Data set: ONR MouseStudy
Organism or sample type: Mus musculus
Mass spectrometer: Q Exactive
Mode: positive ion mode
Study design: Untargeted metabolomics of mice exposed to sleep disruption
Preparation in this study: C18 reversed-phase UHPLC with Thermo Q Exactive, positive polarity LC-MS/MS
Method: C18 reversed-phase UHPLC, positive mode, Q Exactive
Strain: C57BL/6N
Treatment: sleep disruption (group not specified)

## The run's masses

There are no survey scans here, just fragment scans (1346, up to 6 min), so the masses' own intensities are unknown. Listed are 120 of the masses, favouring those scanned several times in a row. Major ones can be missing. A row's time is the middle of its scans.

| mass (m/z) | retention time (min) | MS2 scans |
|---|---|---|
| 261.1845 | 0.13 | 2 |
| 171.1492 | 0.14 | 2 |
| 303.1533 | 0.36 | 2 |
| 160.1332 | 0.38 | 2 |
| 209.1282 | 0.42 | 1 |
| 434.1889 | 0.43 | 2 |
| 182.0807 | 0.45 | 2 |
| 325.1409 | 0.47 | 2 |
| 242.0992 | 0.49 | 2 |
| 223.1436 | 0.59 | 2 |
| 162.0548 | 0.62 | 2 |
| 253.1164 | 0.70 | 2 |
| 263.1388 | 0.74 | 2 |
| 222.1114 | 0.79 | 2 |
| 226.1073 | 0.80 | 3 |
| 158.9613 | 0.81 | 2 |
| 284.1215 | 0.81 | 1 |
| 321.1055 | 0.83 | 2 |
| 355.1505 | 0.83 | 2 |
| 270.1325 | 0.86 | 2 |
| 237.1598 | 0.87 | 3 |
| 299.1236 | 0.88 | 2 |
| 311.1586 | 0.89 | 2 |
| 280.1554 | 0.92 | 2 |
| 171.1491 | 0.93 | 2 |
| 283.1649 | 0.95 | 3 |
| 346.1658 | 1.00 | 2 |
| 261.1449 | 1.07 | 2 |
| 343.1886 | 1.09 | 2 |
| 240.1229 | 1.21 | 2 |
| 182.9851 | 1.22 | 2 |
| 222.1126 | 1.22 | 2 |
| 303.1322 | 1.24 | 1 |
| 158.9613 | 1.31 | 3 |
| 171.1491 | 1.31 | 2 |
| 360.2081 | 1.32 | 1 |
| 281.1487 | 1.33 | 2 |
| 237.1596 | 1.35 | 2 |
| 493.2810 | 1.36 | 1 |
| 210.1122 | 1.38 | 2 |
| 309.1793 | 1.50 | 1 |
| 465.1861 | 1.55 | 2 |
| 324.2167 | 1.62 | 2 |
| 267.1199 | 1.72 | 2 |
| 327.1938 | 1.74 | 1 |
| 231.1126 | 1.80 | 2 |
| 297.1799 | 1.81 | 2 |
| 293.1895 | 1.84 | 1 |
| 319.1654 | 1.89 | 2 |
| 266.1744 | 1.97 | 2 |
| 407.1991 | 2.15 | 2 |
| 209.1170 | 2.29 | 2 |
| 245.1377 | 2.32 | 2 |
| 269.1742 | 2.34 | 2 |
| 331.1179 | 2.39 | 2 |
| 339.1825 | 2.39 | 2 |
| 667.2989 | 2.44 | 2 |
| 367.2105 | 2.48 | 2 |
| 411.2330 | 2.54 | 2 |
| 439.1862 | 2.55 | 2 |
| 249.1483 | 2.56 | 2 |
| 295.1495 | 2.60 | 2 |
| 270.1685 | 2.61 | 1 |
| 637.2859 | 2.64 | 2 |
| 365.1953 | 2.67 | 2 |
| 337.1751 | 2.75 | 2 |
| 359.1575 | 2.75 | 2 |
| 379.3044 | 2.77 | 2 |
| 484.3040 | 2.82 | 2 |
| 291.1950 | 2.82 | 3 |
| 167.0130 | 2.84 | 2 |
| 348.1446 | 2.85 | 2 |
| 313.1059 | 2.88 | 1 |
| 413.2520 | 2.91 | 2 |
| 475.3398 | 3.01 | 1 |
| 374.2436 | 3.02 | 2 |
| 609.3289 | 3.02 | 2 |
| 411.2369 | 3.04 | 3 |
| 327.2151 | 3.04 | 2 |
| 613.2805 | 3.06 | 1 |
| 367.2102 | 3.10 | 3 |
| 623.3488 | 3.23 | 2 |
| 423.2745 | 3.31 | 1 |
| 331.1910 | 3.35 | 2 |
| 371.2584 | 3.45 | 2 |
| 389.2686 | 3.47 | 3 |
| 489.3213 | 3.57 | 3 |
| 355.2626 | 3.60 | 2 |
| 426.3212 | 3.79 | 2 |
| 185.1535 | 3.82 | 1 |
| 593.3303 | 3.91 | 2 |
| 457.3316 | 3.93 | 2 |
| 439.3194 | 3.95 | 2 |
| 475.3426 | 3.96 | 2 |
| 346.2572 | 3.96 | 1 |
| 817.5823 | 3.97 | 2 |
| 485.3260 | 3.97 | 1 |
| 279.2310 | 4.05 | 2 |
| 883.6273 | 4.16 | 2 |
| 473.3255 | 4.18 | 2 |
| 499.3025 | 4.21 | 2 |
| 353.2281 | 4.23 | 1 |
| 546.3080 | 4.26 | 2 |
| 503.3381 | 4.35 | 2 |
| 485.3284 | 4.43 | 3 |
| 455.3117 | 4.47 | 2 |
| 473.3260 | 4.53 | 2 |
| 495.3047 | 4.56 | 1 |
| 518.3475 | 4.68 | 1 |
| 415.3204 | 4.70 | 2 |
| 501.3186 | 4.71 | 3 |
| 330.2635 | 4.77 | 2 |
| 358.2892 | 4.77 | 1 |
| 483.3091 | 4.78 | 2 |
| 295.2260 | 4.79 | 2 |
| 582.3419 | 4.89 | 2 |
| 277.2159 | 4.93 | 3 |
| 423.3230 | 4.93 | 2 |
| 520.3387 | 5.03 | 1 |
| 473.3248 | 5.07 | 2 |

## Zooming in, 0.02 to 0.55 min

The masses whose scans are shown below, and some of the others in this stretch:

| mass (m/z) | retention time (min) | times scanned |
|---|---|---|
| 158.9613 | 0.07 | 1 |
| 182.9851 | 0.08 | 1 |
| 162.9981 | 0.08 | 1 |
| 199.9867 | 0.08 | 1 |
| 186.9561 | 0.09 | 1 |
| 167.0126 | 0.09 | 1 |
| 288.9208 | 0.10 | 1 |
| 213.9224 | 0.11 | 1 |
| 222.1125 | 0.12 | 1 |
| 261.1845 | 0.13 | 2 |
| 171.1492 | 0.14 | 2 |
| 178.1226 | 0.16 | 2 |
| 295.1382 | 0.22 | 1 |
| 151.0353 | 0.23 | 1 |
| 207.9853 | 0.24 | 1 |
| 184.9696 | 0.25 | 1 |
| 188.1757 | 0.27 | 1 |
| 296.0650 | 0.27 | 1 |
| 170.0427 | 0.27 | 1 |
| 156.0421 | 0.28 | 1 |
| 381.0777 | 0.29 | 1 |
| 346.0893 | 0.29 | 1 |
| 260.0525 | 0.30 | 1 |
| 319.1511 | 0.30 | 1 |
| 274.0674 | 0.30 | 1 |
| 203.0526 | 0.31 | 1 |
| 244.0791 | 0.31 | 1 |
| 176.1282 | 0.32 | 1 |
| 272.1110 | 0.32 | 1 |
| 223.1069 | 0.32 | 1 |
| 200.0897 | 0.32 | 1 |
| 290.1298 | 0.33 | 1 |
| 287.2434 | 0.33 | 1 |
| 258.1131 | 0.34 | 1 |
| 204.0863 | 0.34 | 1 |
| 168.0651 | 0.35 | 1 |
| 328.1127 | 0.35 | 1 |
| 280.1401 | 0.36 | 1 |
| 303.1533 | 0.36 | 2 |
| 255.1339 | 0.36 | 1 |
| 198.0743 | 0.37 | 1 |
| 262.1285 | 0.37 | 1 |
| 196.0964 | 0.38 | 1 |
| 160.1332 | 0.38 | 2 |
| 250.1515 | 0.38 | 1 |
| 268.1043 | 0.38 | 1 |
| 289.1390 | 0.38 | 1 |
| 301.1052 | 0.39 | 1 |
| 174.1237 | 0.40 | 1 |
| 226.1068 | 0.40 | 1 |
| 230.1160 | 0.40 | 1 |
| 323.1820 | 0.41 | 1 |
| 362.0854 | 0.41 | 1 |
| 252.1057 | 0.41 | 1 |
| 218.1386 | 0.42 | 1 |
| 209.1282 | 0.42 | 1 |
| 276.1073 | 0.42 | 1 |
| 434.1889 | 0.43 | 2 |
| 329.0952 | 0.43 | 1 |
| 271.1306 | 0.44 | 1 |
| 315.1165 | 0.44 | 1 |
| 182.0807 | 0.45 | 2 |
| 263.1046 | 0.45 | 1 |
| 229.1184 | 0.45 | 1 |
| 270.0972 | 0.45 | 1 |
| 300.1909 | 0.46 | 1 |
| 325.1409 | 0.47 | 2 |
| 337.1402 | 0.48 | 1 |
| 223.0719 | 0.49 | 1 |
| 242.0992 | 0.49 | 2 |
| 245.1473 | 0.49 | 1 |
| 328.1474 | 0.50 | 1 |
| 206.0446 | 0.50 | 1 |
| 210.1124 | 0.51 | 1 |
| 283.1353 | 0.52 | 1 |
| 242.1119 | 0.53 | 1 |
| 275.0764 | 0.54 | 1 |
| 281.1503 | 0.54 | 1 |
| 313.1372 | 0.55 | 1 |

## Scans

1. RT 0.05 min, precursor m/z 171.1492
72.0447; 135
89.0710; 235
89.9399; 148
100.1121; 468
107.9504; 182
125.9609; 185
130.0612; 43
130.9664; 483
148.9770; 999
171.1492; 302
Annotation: Tentative composition C9H19N2O+. Much of the strong signal is not assigned to this ion.

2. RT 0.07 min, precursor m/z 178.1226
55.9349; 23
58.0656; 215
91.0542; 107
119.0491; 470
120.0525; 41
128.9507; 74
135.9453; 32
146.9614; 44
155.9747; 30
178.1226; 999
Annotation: [M]+ of C11H16NO; a weak lead is trimethyl(phenacyl)azanium, C[N+](C)(C)CC(=O)c1ccccc1 or something close to it.
Candidates for C11H16NO [M]+, with the chance of each: 0.44 trimethyl(phenacyl)azanium, C[N+](C)(C)CC(=O)c1ccccc1; 0.56 not listed
Annotated peaks: m/z 58.0656 C3H8N+; m/z 91.0542 C7H7+ (loss of C4H9NO); m/z 119.0491 C8H7O+ (loss of C3H9N); m/z 178.1226 precursor

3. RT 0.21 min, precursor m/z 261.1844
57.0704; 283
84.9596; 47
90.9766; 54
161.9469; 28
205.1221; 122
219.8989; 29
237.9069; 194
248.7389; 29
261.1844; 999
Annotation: Tentative composition C17H25O2+. A better scan would help confirm this.
Annotated peaks: m/z 57.0704 C4H9+; m/z 205.1221 C13H17O2+ (loss of C4H8); m/z 261.1844 precursor

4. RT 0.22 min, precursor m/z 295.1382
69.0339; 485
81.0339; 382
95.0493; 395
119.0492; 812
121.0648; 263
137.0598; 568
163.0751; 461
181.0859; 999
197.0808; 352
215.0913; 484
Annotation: Tentative composition C12H23O8+.
Annotated peaks: m/z 69.0339 C4H5O+; m/z 81.0339 C5H5O+; m/z 95.0493 C6H7O+; m/z 119.0492 C8H7O+; m/z 121.0648 C8H9O+; m/z 137.0598 C8H9O2+; m/z 163.0751 C10H11O2+; m/z 181.0859 C10H13O3+; m/z 197.0808 C10H13O4+; m/z 215.0913 C10H15O5+

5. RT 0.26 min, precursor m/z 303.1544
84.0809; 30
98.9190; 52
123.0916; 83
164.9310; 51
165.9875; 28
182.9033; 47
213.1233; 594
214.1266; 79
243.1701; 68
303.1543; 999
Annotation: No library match. Formula candidates: C13H23N2O6+ 0.68. The first would be C13H22N2O6 as [M+H]+. Assuming C13H23N2O6+: fragments: 213.1233 C10H17N2O3+, 123.0916 C7H11N2+, 84.0809 C5H10N+. Mass differences fit C6H12O6 to 123.0916.

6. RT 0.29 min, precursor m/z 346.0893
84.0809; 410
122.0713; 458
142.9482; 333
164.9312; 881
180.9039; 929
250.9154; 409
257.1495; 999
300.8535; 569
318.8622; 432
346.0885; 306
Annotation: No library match. Formula: undetermined. Fragments with one fitting formula: 84.0809 C5H10N+. Possible markers: 84.0809 (lysine or pipecolate immonium).

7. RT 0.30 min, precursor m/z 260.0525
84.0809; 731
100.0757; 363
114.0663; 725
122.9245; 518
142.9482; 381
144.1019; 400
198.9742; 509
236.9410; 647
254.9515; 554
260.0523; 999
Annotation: Tentative composition C8H15KNO6+. Another ion of the same compound would help confirm this.

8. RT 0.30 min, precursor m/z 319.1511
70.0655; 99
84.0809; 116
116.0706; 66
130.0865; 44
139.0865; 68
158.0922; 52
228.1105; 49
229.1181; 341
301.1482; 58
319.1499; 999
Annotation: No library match. Formula: undetermined. Fragments with one fitting formula: 130.0865 C6H12NO2+, 116.0706 C5H10NO2+, 84.0809 C5H10N+, 70.0655 C4H8N+. Possible markers: 84.0809 (lysine or pipecolate immonium), 70.0655 (proline immonium).

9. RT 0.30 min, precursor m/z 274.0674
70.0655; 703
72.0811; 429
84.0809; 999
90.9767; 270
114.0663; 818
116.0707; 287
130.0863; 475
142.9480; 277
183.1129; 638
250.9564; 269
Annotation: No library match. Formula candidates: C10H16N3O2S2+ 0.12. Fragments with one fitting formula: 116.0707 C5H10NO2+, 84.0809 C5H10N+, 72.0811 C4H10N+, 70.0655 C4H8N+. Possible markers: 84.0809 (lysine or pipecolate immonium), 70.0655 (proline immonium).

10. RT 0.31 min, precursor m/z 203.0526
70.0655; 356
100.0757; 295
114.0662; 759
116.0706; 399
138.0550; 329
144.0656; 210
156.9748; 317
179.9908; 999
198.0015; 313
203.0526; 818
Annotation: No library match. Formula: undetermined.

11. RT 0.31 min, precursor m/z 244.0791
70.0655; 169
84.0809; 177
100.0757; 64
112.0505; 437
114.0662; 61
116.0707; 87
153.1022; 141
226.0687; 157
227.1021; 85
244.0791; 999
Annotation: Ion C8H15NNaO6+, likely [M+Na]+ of C8H15NO6; structure open.

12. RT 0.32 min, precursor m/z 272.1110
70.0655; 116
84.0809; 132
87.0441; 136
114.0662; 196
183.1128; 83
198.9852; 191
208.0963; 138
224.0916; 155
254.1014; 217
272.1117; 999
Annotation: Tentative composition C10H19NNaO6+. Another ion of the same compound would help confirm this.
Annotated peaks: m/z 70.0655 C4H8N+; m/z 84.0809 C5H10N+; m/z 87.0441 C4H7O2+; m/z 254.1014 C10H17NNaO5+ (loss of H2O); m/z 272.1117 precursor

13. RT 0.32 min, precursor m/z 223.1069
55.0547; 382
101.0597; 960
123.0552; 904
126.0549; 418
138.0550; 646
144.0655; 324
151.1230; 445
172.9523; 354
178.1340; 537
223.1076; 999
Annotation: Tentative composition C11H15N2O3+.
Annotated peaks: m/z 55.0547 C4H7+; m/z 101.0597 C5H9O2+; m/z 123.0552 C6H7N2O+; m/z 126.0549 C6H8NO2+ (loss of C5H7NO); m/z 138.0550 C7H8NO2+ (loss of C4H7NO); m/z 144.0655 C6H10NO3+ (loss of C5H5N); m/z 151.1230 C9H15N2+ (loss of C2O3); m/z 223.1076 precursor

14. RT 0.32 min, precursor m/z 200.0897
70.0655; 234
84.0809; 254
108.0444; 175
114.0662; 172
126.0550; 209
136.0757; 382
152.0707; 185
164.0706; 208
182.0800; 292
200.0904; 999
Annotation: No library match. Formula: undetermined. Mass differences fit H2O to 182.0800. Fragments with one fitting formula: 84.0809 C5H10N+, 70.0655 C4H8N+. Possible markers: 84.0809 (lysine or pipecolate immonium), 70.0655 (proline immonium).

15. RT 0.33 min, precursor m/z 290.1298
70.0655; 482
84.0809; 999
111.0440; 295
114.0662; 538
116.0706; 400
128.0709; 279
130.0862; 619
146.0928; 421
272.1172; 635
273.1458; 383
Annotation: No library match. Formula: undetermined. Fragments with one fitting formula: 84.0809 C5H10N+, 70.0655 C4H8N+. Possible markers: 84.0809 (lysine or pipecolate immonium), 70.0655 (proline immonium).

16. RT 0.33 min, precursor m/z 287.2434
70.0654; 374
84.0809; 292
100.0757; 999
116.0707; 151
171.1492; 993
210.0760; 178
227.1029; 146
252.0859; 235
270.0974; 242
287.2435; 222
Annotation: Tentatively N1,N12-Diacetylspermine, CC(=O)NCCCNCCCCNCCCNC(C)=O (C14H30N4O2, [M+H]+). A better scan would help confirm this.
Candidates for C14H30N4O2 [M+H]+, with the chance of each: 0.65 N1,N12-Diacetylspermine, CC(=O)NCCCNCCCCNCCCNC(C)=O; 0.35 not listed
Annotated peaks: m/z 70.0654 C4H8N+; m/z 84.0809 C5H10N+; m/z 100.0757 C5H10NO+; m/z 116.0707 C5H10NO2+; m/z 171.1492 C9H19N2O+; m/z 287.2435 precursor

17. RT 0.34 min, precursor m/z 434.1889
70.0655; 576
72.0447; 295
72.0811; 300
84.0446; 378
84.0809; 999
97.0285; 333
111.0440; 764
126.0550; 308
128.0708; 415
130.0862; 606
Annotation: Ion C17H32N5O4S2+, likely [M+H]+ of C17H31N5O4S2; structure open. A better scan would help confirm this.
Annotated peaks: m/z 70.0655 C4H8N+; m/z 72.0447 C3H6NO+; m/z 72.0811 C4H10N+; m/z 84.0446 C4H6NO+; m/z 84.0809 C5H10N+; m/z 97.0285 C5H5O2+; m/z 111.0440 C6H7O2+; m/z 126.0550 C6H8NO2+; m/z 128.0708 C6H10NO2+; m/z 130.0862 C6H12NO2+

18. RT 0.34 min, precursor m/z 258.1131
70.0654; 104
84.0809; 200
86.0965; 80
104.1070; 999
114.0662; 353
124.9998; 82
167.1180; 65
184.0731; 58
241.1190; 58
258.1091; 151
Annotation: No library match. Formula: undetermined. Fragments with one fitting formula: 104.1070 C5H14NO+, 86.0965 C5H12N+, 84.0809 C5H10N+, 70.0654 C4H8N+. Possible markers: 104.1070 (choline), 84.0809 (lysine or pipecolate immonium).

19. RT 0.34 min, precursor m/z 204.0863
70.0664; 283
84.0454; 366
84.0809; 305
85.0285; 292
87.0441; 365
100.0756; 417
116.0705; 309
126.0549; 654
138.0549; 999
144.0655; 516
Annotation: Likely N-acetylglucosamine, CC(=O)NC1C(O)OC(CO)C(O)C1O or a close isomer (C8H15NO6, [M+H-H2O]+). Likely class: Organooxygen compounds.
Candidates for C8H15NO6 [M+H-H2O]+, with the chance of each: 0.42 N-acetylglucosamine, CC(=O)NC1C(O)OC(CO)C(O)C1O; 0.05 N-Acetyl-D-Mannosamine, CC(=O)NC(C=O)C(O)C(O)C(O)CO; 0.04 CC(=O)NC1C(O)C(O)OC(CO)C1O; 0.49 not listed
Annotated peaks: m/z 84.0454 C4H6NO+; m/z 84.0809 C5H10N+; m/z 85.0285 C4H5O2+; m/z 87.0441 C4H7O2+; m/z 100.0756 C5H10NO+; m/z 116.0705 C5H10NO2+ (loss of C3H4O3); m/z 126.0549 C6H8NO2+ (loss of C2H6O3); m/z 138.0549 C7H8NO2+; m/z 144.0655 C6H10NO3+ (loss of C2H4O2)

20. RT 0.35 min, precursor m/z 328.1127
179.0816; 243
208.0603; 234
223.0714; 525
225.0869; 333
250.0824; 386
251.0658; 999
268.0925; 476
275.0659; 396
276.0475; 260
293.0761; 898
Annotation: Reads as metal adduct ion.

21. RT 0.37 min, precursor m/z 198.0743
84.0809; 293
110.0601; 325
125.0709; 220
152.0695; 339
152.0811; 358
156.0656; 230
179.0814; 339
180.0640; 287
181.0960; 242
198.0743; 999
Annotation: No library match. Formula: undetermined. Mass differences fit H2O to 180.0640, CH2O2 to 152.0695. Fragments with one fitting formula: 152.0811 C7H10N3O+, 84.0809 C5H10N+. Possible markers: 84.0809 (lysine or pipecolate immonium).

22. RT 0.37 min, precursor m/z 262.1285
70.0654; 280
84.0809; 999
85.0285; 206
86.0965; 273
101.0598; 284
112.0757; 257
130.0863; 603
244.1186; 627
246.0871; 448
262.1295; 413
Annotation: Tentative composition C11H20NO6+. A better scan would help confirm this.
Annotated peaks: m/z 70.0654 C4H8N+; m/z 84.0809 C5H10N+; m/z 85.0285 C4H5O2+; m/z 86.0965 C5H12N+; m/z 101.0598 C5H9O2+; m/z 112.0757 C6H10NO+; m/z 130.0863 C6H12NO2+; m/z 244.1186 C11H18NO5+ (loss of H2O); m/z 262.1295 precursor

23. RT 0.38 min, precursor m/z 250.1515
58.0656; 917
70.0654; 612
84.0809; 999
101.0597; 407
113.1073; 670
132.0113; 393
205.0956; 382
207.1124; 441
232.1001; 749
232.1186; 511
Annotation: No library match. Formula: undetermined. Fragments with one fitting formula: 113.1073 C6H13N2+, 84.0809 C5H10N+, 70.0654 C4H8N+, 58.0656 C3H8N+. Possible markers: 84.0809 (lysine or pipecolate immonium), 70.0654 (proline immonium).

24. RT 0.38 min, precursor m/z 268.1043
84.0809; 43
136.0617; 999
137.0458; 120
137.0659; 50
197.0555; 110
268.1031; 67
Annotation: Likely Adenosine, Nc1ncnc2c1ncn2C1OC(CO)C(O)C1O (C10H13N5O4, [M+H]+). Likely class: Purine nucleosides.
Candidates for C10H13N5O4 [M+H]+, with the chance of each: 0.71 Adenosine, Nc1ncnc2c1ncn2C1OC(CO)C(O)C1O; 0.29 not listed
Annotated peaks: m/z 84.0809 C5H10N+; m/z 136.0617 C5H6N5+ protonated adenine; m/z 137.0458 C5H5N4O+; m/z 197.0555 C8H9N2O4+ (loss of C2H5N3); m/z 268.1031 precursor

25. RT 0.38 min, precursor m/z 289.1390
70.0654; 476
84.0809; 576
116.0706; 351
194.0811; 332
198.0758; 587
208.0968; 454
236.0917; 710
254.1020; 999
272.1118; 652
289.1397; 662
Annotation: Ion C12H21N2O6+, likely [M+H]+ of C12H20N2O6; structure open.
Annotated peaks: m/z 70.0654 C4H8N+; m/z 84.0809 C5H10N+; m/z 116.0706 C5H10NO2+; m/z 194.0811 C10H12NO3+; m/z 198.0758 C9H12NO4+ (loss of C3H9NO2); m/z 208.0968 C11H14NO3+; m/z 236.0917 C12H14NO4+ (loss of 2 H2O + NH3); m/z 254.1020 C12H16NO5+ (loss of H2O + NH3); m/z 272.1118 C12H18NO6+ (loss of NH3); m/z 289.1397 precursor

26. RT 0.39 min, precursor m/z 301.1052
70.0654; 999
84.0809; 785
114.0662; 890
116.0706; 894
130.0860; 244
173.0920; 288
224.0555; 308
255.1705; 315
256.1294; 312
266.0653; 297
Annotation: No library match. Formula: undetermined. Fragments with one fitting formula: 116.0706 C5H10NO2+, 84.0809 C5H10N+, 70.0654 C4H8N+. Possible markers: 84.0809 (lysine or pipecolate immonium), 70.0654 (proline immonium).

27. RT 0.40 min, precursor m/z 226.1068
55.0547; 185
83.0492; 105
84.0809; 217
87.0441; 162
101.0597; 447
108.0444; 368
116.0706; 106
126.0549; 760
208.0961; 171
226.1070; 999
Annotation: Ion C11H16NO4+, likely [M+H]+ of C11H15NO4; structure open.
Candidates for C11H15NO4 [M+H]+, with the chance of each: 0.23 5-(3-hydroxy-2-methyl-4-oxo-1-pyridinyl)pentanoic acid, Cc1c(O)c(=O)ccn1CCCCC(=O)O; 0.77 not listed
Annotated peaks: m/z 55.0547 C4H7+; m/z 83.0492 C5H7O+; m/z 84.0809 C5H10N+; m/z 87.0441 C4H7O2+; m/z 101.0597 C5H9O2+; m/z 108.0444 C6H6NO+; m/z 116.0706 C5H10NO2+; m/z 126.0549 C6H8NO2+; m/z 208.0961 C11H14NO3+ (loss of H2O); m/z 226.1070 precursor

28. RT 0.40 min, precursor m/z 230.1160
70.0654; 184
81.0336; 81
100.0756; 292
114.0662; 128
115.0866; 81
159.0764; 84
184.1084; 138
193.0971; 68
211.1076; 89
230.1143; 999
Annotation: Ion C9H16N3O4+, likely [M+H]+ of C9H15N3O4; structure open.
Annotated peaks: m/z 70.0654 C4H8N+; m/z 81.0336 C5H5O+; m/z 100.0756 C5H10NO+; m/z 114.0662 C4H8N3O+; m/z 115.0866 C5H11N2O+; m/z 159.0764 C6H11N2O3+ (loss of C3H5NO); m/z 184.1084 C8H14N3O2+ (loss of CH2O2); m/z 230.1143 precursor

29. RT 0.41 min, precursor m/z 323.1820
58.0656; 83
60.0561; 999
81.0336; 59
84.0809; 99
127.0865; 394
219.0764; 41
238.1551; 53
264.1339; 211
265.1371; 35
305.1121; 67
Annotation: Tentative composition C14H23N6O3+.
Annotated peaks: m/z 58.0656 C3H8N+; m/z 81.0336 C5H5O+; m/z 84.0809 C5H10N+; m/z 127.0865 C6H11N2O+; m/z 219.0764 C11H11N2O3+; m/z 238.1551 C12H20N3O2+ (loss of C2H3N3O); m/z 264.1339 C13H18N3O3+ (loss of CH5N3)

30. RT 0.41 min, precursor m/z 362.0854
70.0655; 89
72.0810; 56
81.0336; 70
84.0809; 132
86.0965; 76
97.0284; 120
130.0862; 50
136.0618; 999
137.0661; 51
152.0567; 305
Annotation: Ion C11H17N5O7P+, likely [M+H]+ of C11H16N5O7P; structure open.
Annotated peaks: m/z 70.0655 C4H8N+; m/z 72.0810 C4H10N+; m/z 81.0336 C5H5O+; m/z 84.0809 C5H10N+; m/z 86.0965 C5H12N+; m/z 97.0284 C5H5O2+; m/z 130.0862 C6H12NO2+; m/z 136.0618 C5H6N5+; m/z 152.0567 C5H6N5O+

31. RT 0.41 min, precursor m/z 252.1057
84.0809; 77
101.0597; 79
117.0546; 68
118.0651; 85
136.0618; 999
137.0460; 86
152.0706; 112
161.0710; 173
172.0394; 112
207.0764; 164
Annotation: Tentative composition C9H18NO7+. A better scan would help confirm this.

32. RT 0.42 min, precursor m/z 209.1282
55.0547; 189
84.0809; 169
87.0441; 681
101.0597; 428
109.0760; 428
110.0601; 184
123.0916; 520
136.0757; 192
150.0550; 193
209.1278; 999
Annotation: Tentative composition C11H17N2O2+.
Annotated peaks: m/z 55.0547 C4H7+; m/z 84.0809 C5H10N+; m/z 87.0441 C4H7O2+; m/z 101.0597 C5H9O2+; m/z 109.0760 C6H9N2+; m/z 110.0601 C6H8NO+ (loss of C5H9NO); m/z 123.0916 C7H11N2+ (loss of C4H6O2); m/z 136.0757 C8H10NO+ (loss of C3H7NO); m/z 150.0550 C8H8NO2+ (loss of C3H9N); m/z 209.1278 precursor

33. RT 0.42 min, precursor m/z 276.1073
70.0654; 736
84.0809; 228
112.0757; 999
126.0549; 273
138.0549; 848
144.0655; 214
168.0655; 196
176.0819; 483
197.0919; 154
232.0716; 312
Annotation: Ion formula C11H18NO7+; adduct and structure open.
Candidates, with the chance of each: 0.33 N-Acetylmuramic Acid, CC(=O)NC1C(O)OC(CO)C(O)C1OC(C)C(=O)O as [M+H-H2O]+; 0.26 CC(O)=NC1C2OCC(O2)C(O)C1OC(C)C(=O)O as [M+H]+; 0.21 C=CC(=O)N(C(C)=O)C1C(O)OC(CO)C(O)C1O as [M+H]+; 0.20 not listed
Annotated peaks: m/z 70.0654 C4H8N+; m/z 84.0809 C5H10N+; m/z 112.0757 C6H10NO+; m/z 126.0549 C6H8NO2+; m/z 138.0549 C7H8NO2+; m/z 144.0655 C6H10NO3+; m/z 168.0655 C8H10NO3+

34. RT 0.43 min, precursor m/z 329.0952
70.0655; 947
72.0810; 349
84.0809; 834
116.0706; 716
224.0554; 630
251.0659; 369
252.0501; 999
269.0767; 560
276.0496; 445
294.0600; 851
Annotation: Tentative composition C13H17N2O8+.
Annotated peaks: m/z 70.0655 C4H8N+; m/z 72.0810 C4H10N+; m/z 84.0809 C5H10N+; m/z 116.0706 C5H10NO2+; m/z 224.0554 C10H10NO5+; m/z 251.0659 C11H11N2O5+ (loss of C2H6O3); m/z 252.0501 C11H10NO6+ (loss of C2H7NO2); m/z 269.0767 C11H13N2O6+ (loss of C2H4O2); m/z 276.0496 C13H10NO6+ (loss of 2 H2O + NH3); m/z 294.0600 C13H12NO7+ (loss of H2O + NH3)

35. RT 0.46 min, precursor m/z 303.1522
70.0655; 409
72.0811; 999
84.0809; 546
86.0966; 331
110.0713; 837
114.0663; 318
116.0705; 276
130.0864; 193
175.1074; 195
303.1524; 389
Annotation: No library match. Formula: undetermined. Fragments with one fitting formula: 116.0705 C5H10NO2+, 86.0966 C5H12N+, 84.0809 C5H10N+, 72.0811 C4H10N+, 70.0655 C4H8N+. Possible markers: 86.0966 (leucine or isoleucine immonium), 84.0809 (lysine or pipecolate immonium), 70.0655 (proline immonium).

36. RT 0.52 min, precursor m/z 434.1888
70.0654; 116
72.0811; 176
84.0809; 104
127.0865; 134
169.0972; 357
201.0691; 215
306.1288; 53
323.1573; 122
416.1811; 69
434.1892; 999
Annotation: Ion C17H32N5O4S2+, likely [M+H]+ of C17H31N5O4S2; structure open. Likely class: Carboxylic acids and derivatives.
Annotated peaks: m/z 70.0654 C4H8N+; m/z 72.0811 C4H10N+; m/z 84.0809 C5H10N+; m/z 127.0865 C6H11N2O+; m/z 169.0972 C8H13N2O2+; m/z 323.1573 C12H27N4O2S2+; m/z 416.1811 C17H30N5O3S2+ (loss of H2O); m/z 434.1892 precursor

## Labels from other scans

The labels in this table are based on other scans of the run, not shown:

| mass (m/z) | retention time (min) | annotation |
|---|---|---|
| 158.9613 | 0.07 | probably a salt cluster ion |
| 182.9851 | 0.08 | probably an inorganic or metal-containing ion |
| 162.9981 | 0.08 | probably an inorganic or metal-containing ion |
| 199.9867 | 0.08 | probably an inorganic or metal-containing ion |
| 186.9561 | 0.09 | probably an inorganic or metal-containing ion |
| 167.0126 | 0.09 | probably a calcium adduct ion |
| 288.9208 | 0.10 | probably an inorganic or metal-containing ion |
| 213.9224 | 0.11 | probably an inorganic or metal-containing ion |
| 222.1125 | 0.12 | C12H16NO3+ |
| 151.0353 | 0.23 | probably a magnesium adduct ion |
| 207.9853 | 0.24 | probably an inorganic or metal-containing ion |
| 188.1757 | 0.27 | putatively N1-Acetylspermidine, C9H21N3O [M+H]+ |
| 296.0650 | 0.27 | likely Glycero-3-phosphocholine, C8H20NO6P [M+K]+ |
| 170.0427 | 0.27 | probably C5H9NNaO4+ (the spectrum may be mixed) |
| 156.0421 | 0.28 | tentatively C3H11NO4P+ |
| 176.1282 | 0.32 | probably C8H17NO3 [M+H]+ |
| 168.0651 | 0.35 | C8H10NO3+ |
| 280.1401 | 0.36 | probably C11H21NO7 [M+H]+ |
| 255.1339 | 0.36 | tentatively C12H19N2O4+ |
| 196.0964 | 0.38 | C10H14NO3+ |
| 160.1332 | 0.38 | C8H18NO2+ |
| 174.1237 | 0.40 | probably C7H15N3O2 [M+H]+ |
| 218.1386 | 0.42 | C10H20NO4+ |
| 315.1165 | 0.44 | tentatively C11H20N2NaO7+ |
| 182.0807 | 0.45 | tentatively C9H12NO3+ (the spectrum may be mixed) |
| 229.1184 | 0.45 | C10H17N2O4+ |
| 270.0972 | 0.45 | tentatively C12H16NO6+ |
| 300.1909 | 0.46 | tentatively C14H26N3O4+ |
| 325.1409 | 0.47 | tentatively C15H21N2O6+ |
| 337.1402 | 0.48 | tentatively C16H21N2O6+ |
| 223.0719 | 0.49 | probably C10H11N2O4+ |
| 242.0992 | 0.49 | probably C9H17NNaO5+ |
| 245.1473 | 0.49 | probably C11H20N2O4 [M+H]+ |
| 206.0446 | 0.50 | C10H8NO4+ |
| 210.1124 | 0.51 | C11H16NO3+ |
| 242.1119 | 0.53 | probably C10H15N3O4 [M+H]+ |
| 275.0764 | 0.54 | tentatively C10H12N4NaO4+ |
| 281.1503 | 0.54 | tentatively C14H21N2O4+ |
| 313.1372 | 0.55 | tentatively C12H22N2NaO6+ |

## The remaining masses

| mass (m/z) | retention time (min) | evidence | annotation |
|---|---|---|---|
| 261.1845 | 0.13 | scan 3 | tentatively C17H25O2+ |
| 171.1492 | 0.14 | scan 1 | tentatively C9H19N2O+ (the spectrum may be mixed) |
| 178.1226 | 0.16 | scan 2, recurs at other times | tentatively trimethyl(phenacyl)azanium or an isomer, C11H16NO [M]+ (perhaps background, or a peak's tail) |
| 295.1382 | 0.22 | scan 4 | tentatively C12H23O8+ |
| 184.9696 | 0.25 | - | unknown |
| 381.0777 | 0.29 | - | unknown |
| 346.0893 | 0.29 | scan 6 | unknown |
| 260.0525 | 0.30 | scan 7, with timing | probably [M+K]+ of the molecule that gives 244.0791 (C8H15NO6) |
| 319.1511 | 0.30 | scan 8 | unknown |
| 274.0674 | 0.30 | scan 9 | unknown |
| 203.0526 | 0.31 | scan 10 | unknown |
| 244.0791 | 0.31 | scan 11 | probably C8H15NO6 [M+Na]+ |
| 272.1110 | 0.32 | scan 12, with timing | tentatively C10H19NNaO6+, though it may just be [M+H-NH3]+ of the molecule that gives 289.1390 (C12H20N2O6) |
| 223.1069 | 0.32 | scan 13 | tentatively C11H15N2O3+ |
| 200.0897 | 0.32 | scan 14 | unknown |
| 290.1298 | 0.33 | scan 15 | unknown |
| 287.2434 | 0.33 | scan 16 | tentatively N1,N12-Diacetylspermine, C14H30N4O2 [M+H]+ |
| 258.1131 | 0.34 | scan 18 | unknown |
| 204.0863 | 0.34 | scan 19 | likely N-acetylglucosamine or an isomer, C8H15NO6 [M+H-H2O]+ |
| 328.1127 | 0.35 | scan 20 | probably a metal adduct ion |
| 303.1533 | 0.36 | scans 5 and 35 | unknown |
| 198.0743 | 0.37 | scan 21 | unknown |
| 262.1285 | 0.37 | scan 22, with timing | probably [M+H-H2O]+ of the molecule that gives 280.1401 (C11H21NO7) |
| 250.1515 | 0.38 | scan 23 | unknown |
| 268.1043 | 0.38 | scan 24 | likely Adenosine, C10H13N5O4 [M+H]+ |
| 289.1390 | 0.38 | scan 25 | probably C12H20N2O6 [M+H]+ |
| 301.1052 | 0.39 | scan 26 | unknown |
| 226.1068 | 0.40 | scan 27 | probably C11H15NO4 [M+H]+ |
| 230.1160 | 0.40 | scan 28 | probably C9H15N3O4 [M+H]+ |
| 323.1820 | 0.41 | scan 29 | tentatively C14H23N6O3+ |
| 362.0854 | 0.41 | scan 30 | probably C11H16N5O7P [M+H]+ |
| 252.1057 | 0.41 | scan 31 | tentatively C9H18NO7+ |
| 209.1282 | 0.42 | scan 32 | tentatively C11H17N2O2+ |
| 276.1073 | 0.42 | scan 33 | C11H18NO7+ |
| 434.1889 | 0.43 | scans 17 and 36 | probably C17H31N5O4S2 [M+H]+ |
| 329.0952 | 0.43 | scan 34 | tentatively C13H17N2O8+ |
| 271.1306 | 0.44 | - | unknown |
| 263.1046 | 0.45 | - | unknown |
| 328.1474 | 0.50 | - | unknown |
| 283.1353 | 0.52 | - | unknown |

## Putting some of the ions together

- At 0.31 min, 2 masses probably come from one molecule, C8H15NO6: 244.0791 [M+Na]+ and 260.0525 [M+K]+.
- At 0.36 min, 2 masses probably come from one molecule, C11H21NO7: 280.1401 [M+H]+ and 262.1285 [M+H-H2O]+.